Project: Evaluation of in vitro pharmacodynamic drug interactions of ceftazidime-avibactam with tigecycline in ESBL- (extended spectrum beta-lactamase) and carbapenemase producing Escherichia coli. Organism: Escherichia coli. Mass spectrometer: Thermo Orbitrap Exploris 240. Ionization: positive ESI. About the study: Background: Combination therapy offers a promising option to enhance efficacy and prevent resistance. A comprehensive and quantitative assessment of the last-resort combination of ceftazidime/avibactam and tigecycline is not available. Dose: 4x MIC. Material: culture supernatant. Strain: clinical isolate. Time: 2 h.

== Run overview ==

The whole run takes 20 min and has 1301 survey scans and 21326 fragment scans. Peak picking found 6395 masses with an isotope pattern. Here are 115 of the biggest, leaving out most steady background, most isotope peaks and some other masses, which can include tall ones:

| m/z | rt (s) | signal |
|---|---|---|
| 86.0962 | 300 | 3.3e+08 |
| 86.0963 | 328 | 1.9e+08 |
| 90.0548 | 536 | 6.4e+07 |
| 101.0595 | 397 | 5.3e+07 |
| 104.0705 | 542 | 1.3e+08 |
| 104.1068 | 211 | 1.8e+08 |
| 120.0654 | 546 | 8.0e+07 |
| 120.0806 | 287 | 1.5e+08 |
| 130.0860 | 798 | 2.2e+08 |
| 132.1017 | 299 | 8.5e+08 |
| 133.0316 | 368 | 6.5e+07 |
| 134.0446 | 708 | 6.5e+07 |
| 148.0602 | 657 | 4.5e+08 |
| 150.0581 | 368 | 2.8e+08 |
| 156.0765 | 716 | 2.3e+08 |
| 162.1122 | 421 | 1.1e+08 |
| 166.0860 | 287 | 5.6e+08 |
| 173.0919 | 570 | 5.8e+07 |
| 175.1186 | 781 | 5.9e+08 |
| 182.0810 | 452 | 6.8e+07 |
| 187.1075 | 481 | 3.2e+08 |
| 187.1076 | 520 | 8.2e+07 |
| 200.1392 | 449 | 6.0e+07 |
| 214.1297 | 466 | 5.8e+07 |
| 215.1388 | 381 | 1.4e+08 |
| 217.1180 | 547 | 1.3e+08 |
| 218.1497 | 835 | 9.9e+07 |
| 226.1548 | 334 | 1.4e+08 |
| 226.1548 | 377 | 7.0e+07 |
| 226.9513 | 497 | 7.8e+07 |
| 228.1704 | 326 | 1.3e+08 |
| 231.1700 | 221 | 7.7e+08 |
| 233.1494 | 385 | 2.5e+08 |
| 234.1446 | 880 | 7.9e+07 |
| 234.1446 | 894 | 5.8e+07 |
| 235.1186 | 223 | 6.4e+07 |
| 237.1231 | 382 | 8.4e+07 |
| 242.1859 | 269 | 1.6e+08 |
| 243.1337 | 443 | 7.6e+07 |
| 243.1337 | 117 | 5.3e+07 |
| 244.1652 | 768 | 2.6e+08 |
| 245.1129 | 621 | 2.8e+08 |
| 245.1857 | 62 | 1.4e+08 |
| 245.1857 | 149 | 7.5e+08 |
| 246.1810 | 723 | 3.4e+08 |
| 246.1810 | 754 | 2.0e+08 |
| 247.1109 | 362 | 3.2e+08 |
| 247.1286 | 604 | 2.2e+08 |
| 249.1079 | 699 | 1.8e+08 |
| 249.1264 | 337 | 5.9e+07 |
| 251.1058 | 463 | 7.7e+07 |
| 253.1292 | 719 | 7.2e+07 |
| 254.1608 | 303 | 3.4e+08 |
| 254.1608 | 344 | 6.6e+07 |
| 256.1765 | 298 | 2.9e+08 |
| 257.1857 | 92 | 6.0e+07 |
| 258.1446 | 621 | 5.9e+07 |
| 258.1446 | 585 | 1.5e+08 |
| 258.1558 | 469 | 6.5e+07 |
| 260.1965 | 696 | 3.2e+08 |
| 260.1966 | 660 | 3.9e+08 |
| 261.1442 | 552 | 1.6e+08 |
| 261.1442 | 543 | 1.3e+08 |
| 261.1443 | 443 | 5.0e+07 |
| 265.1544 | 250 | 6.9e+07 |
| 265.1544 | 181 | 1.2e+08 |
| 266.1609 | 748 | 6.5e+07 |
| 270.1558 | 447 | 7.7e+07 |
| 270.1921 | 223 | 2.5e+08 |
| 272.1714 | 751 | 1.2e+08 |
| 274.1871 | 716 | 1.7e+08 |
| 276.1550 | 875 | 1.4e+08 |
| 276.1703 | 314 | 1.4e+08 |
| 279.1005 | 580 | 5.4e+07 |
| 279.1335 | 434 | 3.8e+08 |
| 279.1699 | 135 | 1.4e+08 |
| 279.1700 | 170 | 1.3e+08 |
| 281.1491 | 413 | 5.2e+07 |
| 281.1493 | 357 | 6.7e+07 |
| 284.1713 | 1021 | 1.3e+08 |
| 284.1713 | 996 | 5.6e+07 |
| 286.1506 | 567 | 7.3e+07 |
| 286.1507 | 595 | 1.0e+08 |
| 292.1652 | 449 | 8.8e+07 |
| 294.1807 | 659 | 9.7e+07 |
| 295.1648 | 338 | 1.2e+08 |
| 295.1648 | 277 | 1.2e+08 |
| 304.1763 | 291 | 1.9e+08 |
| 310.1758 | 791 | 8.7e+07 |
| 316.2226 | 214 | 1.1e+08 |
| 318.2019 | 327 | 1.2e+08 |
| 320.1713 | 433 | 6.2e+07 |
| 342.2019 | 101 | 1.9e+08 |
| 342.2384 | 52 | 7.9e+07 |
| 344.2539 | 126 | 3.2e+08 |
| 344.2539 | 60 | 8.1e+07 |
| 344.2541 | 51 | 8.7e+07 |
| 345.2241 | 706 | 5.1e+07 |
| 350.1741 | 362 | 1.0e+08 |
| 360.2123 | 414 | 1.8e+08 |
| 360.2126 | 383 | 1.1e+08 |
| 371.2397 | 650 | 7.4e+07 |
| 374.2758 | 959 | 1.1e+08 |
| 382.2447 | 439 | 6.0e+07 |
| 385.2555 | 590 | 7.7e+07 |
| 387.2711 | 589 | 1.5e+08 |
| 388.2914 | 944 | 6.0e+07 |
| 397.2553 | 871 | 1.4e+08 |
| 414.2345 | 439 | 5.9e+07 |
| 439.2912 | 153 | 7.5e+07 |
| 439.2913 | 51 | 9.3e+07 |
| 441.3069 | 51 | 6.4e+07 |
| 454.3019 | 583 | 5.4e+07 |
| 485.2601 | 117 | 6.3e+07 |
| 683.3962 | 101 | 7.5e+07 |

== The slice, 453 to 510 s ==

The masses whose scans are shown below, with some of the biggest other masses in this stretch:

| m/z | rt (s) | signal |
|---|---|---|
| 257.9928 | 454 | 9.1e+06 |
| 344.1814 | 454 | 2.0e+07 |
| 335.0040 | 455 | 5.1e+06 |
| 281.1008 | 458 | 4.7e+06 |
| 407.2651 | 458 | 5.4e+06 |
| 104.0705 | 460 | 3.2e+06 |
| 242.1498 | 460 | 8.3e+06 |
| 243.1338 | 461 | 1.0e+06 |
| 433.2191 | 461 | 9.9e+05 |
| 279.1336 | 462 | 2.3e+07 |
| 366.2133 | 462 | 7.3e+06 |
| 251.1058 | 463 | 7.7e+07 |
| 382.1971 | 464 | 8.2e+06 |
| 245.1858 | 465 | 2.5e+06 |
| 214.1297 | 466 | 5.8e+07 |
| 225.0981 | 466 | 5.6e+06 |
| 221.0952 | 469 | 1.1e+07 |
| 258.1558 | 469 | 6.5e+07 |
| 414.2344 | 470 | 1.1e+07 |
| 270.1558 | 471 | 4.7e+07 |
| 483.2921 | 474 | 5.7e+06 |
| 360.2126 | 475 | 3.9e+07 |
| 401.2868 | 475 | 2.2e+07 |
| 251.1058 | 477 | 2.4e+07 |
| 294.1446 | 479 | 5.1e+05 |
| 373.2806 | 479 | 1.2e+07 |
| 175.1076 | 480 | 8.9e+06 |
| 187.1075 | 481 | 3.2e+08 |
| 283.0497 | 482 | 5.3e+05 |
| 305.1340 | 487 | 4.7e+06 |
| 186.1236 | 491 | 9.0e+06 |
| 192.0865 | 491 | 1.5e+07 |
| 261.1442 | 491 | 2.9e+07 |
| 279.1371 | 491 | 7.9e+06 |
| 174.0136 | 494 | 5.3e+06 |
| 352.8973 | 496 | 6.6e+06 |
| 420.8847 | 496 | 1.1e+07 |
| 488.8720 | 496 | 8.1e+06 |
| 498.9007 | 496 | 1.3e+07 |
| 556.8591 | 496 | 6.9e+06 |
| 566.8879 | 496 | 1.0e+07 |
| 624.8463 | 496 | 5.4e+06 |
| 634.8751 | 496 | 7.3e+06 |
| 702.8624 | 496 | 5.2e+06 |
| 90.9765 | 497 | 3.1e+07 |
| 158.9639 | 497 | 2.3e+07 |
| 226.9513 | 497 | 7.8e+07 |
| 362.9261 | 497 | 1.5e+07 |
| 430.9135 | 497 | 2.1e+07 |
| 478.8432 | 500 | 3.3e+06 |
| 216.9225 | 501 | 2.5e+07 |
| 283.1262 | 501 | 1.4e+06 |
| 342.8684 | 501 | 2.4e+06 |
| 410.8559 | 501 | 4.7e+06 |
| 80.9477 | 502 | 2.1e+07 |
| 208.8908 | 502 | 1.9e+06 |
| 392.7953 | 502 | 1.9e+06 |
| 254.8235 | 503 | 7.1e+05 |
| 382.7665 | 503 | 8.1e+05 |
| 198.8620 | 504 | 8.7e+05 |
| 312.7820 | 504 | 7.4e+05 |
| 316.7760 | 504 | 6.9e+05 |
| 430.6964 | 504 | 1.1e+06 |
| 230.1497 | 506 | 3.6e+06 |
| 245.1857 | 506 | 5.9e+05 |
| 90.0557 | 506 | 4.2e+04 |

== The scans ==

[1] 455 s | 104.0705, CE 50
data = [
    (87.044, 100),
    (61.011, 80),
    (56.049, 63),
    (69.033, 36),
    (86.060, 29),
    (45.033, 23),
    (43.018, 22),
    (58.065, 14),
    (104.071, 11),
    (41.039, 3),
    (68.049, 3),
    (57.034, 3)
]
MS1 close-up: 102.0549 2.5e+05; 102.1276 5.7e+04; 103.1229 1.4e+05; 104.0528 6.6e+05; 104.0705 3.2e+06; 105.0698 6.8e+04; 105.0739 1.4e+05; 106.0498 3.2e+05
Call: C4H10NO2+; most likely C4H9NO2 as [M+H]+. No structure assigned. Estimated probability 0.82.
Chance of each structure for C4H9NO2 [M+H]+:
(3-aminooxetan-3-yl)methanol, NC1(CO)COC1, p=0.11
other, p=0.89
Annotated peaks:
104.071 = C4H10NO2+ (precursor)
87.044 = C4H7O2+ loss of NH3
86.060 = C4H8NO+ loss of H2O
69.033 = C4H5O+ loss of H2O + NH3
58.065 = C3H8N+ loss of CH2O2
56.049 = C3H6N+ loss of CH4O2
45.033 = C2H5O+ loss of C2H5NO
43.018 = C2H3O+ loss of C2H7NO

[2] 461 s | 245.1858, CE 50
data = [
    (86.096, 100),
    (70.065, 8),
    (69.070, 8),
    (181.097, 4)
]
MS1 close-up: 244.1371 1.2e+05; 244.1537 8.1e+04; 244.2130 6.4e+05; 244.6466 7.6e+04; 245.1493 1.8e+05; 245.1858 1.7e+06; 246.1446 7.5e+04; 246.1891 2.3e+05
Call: [M+H]+ of C12H24N2O3; a weak lead is H-Leu-Ile-OH, CCC(C)C(NC(=O)C(N)CC(C)C)C(=O)O or something close to it. Estimated probability 0.58.
Annotated peaks:
86.096 = C5H12N+
70.065 = C4H8N+
69.070 = C5H9+

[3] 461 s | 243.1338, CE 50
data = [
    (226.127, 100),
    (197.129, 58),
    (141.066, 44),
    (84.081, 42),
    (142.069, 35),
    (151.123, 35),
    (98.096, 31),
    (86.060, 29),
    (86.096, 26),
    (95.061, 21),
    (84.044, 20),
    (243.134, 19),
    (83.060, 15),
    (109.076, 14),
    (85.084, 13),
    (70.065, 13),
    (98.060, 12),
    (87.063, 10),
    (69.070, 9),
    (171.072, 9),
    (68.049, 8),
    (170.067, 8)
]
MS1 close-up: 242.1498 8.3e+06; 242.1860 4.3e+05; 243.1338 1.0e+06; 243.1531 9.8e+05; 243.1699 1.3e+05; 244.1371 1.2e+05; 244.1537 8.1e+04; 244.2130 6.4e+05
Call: C11H19N2O4+; most likely C11H18N2O4 as [M+H]+. No structure assigned. Estimated probability 0.96. Class: Carboxylic acids and derivatives. The spectrum may be mixed.
Annotated peaks:
243.134 = C11H19N2O4+ (precursor)
197.129 = C10H17N2O2+ loss of CH2O2
151.123 = C9H15N2+ loss of C2H4O4
141.066 = C6H9N2O2+
109.076 = C6H9N2+
98.096 = C6H12N+
98.060 = C5H8NO+
95.061 = C5H7N2+
86.096 = C5H12N+
86.060 = C4H8NO+
84.081 = C5H10N+
84.044 = C4H6NO+
83.060 = C4H7N2+
70.065 = C4H8N+
69.070 = C5H9+
68.049 = C4H6N+

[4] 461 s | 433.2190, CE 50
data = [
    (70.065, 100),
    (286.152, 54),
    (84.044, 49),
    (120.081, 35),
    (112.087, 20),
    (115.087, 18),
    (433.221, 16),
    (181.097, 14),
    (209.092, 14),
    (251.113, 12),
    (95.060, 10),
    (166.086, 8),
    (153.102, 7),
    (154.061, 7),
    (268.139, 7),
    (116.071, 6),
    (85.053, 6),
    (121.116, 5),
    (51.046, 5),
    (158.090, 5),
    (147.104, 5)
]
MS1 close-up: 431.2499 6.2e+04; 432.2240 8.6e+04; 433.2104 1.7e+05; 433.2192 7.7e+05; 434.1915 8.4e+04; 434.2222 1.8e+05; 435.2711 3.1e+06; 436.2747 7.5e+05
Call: C20H29N6O5+; most likely C20H28N6O5 as [M+H]+. No structure assigned. Estimated probability 0.87.
Chance of each structure for C20H28N6O5 [M+H]+:
N=C(N)NCCCC(NC(=O)C1CCC(=O)N1)C(=O)NC(Cc1ccccc1)C(=O)O (in silico), p=0.13
other, p=0.87
Annotated peaks:
433.221 = C20H29N6O5+ (precursor)
286.152 = C11H20N5O4+
268.139 = C11H18N5O3+
251.113 = C11H15N4O3+
209.092 = C10H13N2O3+
181.097 = C9H13N2O2+
166.086 = C9H12NO2+
154.061 = C6H8N3O2+
153.102 = C8H13N2O+
120.081 = C8H10N+
116.071 = C5H10NO2+
115.087 = C5H11N2O+
112.087 = C5H10N3+
95.060 = C5H7N2+
84.044 = C4H6NO+
70.065 = C4H8N+

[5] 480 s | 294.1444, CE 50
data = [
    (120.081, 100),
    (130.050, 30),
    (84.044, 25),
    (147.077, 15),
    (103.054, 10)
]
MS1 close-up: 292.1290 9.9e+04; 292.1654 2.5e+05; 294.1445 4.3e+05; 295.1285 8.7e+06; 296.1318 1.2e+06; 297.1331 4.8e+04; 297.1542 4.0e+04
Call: C14H20N3O4+; most likely C14H19N3O4 as [M+H]+. No structure assigned. Estimated probability 0.99.
Chance of each structure for C14H19N3O4 [M+H]+:
Phe-Gln, NC(=O)CCC(NC(=O)C(N)Cc1ccccc1)C(=O)O, p=0.35
other, p=0.65
Annotated peaks:
147.077 = C5H11N2O3+
130.050 = C5H8NO3+
120.081 = C8H10N+
103.054 = C8H7+
84.044 = C4H6NO+

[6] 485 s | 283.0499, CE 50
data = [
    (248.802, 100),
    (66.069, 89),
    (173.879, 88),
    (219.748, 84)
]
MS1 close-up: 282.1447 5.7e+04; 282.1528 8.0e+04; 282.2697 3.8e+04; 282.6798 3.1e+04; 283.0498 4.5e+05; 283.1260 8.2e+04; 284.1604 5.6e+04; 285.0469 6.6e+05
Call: Reads as inorganic or metal-containing ion. Estimated probability 0.65.

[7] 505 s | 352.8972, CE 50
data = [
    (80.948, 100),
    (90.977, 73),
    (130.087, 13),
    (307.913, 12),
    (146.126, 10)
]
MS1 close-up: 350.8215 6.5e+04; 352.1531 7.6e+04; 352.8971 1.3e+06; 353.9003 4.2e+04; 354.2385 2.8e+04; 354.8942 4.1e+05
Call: Reads as inorganic or metal-containing ion. Estimated probability 0.65.

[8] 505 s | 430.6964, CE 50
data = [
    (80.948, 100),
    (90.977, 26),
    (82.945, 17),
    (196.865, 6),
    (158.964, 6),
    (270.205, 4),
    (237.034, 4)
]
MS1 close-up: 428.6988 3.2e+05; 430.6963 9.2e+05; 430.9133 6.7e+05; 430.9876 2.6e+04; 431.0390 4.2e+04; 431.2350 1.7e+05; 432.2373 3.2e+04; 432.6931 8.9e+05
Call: Reads as inorganic or metal-containing ion. Estimated probability 0.80.

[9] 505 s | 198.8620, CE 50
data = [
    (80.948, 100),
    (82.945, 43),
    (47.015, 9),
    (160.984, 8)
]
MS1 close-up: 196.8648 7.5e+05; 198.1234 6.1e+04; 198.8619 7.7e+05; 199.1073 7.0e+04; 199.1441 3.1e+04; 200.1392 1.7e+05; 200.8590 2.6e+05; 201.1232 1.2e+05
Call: Reads as inorganic or metal-containing ion. Estimated probability 0.65.

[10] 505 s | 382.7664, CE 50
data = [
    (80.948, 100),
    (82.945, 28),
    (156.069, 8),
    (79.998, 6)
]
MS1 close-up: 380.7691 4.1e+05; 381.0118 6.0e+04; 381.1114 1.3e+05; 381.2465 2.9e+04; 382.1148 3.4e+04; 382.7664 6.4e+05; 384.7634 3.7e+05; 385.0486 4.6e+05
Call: Reads as inorganic or metal-containing ion. Estimated probability 0.65.

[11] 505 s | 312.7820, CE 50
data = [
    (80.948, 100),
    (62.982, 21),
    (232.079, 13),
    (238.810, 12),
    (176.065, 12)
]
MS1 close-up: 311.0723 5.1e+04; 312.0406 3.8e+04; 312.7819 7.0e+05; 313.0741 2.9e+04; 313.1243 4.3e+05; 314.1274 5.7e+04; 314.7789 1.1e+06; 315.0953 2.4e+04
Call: Reads as inorganic or metal-containing ion. Estimated probability 0.80.

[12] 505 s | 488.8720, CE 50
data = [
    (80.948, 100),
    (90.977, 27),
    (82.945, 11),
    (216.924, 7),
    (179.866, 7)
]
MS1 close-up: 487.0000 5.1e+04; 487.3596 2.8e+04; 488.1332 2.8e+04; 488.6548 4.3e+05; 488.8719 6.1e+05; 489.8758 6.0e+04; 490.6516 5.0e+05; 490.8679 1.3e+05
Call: Reads as inorganic or metal-containing ion. Estimated probability 0.80.

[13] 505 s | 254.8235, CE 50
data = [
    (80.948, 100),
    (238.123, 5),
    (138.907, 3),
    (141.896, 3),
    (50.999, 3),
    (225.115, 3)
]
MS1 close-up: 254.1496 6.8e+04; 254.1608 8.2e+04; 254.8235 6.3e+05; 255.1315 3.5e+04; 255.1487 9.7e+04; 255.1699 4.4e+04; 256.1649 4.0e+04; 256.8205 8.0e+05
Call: Reads as inorganic or metal-containing ion. Estimated probability 0.80.

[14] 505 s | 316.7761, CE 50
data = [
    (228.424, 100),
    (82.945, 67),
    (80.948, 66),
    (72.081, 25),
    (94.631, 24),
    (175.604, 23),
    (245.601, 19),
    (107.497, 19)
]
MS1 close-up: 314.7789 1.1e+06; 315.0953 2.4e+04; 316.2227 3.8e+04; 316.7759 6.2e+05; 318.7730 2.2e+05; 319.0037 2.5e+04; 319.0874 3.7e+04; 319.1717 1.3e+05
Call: Reads as inorganic or metal-containing ion. This scan alone may not settle the call. Estimated probability 0.78.

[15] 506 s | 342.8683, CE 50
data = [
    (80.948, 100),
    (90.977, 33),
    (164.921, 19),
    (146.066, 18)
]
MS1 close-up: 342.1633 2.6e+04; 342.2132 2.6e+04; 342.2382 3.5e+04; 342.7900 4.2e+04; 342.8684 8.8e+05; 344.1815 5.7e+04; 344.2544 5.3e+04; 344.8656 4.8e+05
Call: Likely salt cluster ion: C3H3O6Cl2Na6+. Estimated probability 0.94.

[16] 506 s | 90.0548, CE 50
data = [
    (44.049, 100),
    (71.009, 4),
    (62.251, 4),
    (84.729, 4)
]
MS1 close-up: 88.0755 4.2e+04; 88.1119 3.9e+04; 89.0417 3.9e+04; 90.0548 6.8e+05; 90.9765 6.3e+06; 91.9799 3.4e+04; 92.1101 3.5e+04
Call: C3H8NO2+; most likely C3H7NO2 as [M+H]+. No structure assigned. This scan alone may not settle the call. Estimated probability 0.78.
Chance of each structure for C3H7NO2 [M+H]+:
Alanine, CC(N)C(=O)O, p=0.31
beta-Alanine, NCCC(=O)O, p=0.03
Sarcosine, CNCC(=O)O, p=0.03
other, p=0.63
Annotated peaks:
44.049 = C2H6N+ loss of CH2O2

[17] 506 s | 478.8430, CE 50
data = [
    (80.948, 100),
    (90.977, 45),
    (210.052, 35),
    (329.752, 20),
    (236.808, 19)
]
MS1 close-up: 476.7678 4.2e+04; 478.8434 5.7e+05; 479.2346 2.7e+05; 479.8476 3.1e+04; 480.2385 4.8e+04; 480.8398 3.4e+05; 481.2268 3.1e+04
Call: Likely salt cluster ion: C5H5O10Cl2Na8+. Estimated probability 0.79.

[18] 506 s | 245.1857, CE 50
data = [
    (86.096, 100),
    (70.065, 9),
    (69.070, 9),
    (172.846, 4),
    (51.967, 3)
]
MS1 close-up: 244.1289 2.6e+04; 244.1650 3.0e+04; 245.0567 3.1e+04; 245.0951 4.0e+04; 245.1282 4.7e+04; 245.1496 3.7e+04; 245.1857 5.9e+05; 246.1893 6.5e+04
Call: [M+H]+ of C12H24N2O3; a weak lead is H-Leu-Ile-OH, CCC(C)C(NC(=O)C(N)CC(C)C)C(=O)O or something close to it. Estimated probability 0.58.
Annotated peaks:
86.096 = C5H12N+
70.065 = C4H8N+
69.070 = C5H9+

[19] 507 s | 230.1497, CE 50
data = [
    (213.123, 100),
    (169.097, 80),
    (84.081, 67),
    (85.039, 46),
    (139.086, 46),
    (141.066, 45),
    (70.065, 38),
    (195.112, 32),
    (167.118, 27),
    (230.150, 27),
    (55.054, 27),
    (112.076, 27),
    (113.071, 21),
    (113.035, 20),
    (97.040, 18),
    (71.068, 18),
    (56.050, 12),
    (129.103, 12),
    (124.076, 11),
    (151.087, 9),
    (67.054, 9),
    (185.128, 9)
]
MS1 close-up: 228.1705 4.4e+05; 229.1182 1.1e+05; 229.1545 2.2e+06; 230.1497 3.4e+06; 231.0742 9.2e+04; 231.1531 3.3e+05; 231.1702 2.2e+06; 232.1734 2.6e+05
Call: C10H20N3O3+; most likely C10H19N3O3 as [M+H]+. No structure assigned. Estimated probability 0.83.
Chance of each structure for C10H19N3O3 [M+H]+:
CC(O)C1NC(=O)C(CCCCN)NC1=O (in silico), p=0.13
other, p=0.87
Annotated peaks:
230.150 = C10H20N3O3+ (precursor)
213.123 = C10H17N2O3+ loss of NH3
195.112 = C10H15N2O2+ loss of H2O + NH3
185.128 = C9H17N2O2+ loss of CH3NO
169.097 = C8H13N2O2+ loss of C2H7NO
167.118 = C9H15N2O+ loss of CH5NO2
151.087 = C8H11N2O+
141.066 = C6H9N2O2+ loss of C4H11NO
139.086 = C7H11N2O+ loss of C3H9NO2
129.103 = C6H13N2O+
124.076 = C7H10NO+
113.071 = C5H9N2O+
113.035 = C4H5N2O2+
112.076 = C6H10NO+
97.040 = C4H5N2O+
85.039 = C3H5N2O+
84.081 = C5H10N+
70.065 = C4H8N+
67.054 = C5H7+
56.050 = C3H6N+
55.054 = C4H7+

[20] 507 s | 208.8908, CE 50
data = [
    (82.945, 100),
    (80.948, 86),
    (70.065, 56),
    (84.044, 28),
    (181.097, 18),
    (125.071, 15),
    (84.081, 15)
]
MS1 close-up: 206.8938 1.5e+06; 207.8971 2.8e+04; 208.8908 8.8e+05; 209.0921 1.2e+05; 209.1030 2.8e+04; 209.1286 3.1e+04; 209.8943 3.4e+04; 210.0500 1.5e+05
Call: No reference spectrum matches. Formula: undetermined.

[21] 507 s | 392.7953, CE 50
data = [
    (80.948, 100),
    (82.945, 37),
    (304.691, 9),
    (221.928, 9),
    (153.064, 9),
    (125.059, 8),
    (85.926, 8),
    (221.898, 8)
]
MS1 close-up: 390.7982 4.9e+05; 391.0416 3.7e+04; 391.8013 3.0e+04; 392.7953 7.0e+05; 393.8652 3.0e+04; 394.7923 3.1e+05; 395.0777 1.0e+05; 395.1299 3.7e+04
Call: Reads as inorganic or metal-containing ion. Estimated probability 0.65.

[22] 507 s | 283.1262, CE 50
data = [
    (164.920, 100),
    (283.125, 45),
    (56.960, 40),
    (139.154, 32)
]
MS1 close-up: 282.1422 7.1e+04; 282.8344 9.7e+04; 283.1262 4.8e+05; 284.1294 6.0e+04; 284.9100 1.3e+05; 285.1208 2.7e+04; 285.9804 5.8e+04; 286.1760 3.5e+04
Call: The ion is C11H20N2NaO5+. This scan alone may not settle the call. Some main peaks are unassigned, so the spectrum may be mixed.

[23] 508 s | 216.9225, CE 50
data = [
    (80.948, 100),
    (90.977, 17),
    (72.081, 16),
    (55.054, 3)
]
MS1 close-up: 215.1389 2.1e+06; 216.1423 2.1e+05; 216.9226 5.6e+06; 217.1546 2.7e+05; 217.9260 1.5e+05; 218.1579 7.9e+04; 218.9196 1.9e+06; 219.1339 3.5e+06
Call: Likely salt cluster ion: C2H2O4ClNa4+. Estimated probability 0.97.

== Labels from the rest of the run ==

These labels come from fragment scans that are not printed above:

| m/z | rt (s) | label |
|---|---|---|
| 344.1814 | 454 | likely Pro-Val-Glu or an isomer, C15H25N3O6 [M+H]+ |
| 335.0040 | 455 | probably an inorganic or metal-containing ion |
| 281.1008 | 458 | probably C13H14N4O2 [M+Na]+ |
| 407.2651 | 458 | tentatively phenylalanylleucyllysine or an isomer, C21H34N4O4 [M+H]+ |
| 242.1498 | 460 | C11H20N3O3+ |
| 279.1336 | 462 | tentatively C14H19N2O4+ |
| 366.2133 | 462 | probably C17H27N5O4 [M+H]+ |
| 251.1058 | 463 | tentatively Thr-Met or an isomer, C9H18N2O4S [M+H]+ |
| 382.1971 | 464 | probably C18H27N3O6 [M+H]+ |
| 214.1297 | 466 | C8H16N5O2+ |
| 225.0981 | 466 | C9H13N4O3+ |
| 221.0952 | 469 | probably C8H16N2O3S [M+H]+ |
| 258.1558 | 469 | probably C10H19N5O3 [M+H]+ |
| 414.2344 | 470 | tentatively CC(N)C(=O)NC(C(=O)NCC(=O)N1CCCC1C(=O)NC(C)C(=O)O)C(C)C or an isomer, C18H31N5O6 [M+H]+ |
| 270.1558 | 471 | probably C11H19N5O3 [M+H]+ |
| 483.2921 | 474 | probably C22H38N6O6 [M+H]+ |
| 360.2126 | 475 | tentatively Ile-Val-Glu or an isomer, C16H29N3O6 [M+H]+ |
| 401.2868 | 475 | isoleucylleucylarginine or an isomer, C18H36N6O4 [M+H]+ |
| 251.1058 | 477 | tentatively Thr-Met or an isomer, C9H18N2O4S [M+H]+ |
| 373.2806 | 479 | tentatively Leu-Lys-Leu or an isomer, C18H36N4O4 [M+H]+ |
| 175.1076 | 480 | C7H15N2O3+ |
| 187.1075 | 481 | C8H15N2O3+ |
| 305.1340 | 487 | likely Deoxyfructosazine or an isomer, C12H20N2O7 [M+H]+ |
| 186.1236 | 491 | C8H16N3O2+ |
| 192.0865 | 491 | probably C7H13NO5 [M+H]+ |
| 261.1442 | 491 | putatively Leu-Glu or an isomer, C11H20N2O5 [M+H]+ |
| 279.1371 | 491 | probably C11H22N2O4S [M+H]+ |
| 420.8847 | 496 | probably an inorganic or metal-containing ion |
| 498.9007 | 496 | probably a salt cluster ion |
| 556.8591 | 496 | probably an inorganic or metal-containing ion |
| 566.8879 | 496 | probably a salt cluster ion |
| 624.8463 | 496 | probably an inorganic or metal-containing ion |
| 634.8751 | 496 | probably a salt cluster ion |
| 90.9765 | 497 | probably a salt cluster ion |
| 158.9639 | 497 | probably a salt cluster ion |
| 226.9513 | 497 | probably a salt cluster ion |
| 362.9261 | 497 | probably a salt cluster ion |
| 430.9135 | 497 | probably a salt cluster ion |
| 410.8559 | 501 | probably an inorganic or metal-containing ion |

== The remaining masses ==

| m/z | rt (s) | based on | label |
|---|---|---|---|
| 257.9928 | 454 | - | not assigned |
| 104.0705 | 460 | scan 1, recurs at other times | probably C4H9NO2 [M+H]+ (perhaps background, or a peak's tail) |
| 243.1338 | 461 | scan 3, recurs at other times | probably C11H18N2O4 [M+H]+ (the spectrum may be mixed) (perhaps background, or a peak's tail) |
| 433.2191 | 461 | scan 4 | probably C20H28N6O5 [M+H]+ |
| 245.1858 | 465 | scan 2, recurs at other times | tentatively H-Leu-Ile-OH or an isomer, C12H24N2O3 [M+H]+ (perhaps background, or a peak's tail) |
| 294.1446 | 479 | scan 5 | probably C14H19N3O4 [M+H]+ |
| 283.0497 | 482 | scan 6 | probably an inorganic or metal-containing ion |
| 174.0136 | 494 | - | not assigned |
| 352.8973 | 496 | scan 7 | probably an inorganic or metal-containing ion |
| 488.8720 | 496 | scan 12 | probably an inorganic or metal-containing ion |
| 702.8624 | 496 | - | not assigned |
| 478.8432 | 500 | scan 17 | probably a salt cluster ion |
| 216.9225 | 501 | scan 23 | probably a salt cluster ion |
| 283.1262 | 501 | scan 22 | probably C11H20N2NaO5+ (the spectrum may be mixed) |
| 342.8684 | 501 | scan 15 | probably a salt cluster ion |
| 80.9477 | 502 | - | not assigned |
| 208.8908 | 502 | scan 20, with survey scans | probably an isotope peak of 206.8937 |
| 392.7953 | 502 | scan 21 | probably an inorganic or metal-containing ion |
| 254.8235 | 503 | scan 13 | probably an inorganic or metal-containing ion |
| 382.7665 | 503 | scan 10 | probably an inorganic or metal-containing ion |
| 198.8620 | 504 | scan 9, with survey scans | probably an isotope peak of 196.8649 |
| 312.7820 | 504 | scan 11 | probably an inorganic or metal-containing ion |
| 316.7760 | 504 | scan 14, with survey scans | probably an isotope peak of 314.7791 |
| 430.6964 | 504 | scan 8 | probably an inorganic or metal-containing ion |
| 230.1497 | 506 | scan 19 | probably C10H19N3O3 [M+H]+ |
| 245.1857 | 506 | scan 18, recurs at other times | tentatively H-Leu-Ile-OH or an isomer, C12H24N2O3 [M+H]+ (perhaps background, or a peak's tail) |
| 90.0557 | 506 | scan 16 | probably C3H7NO2 [M+H]+ |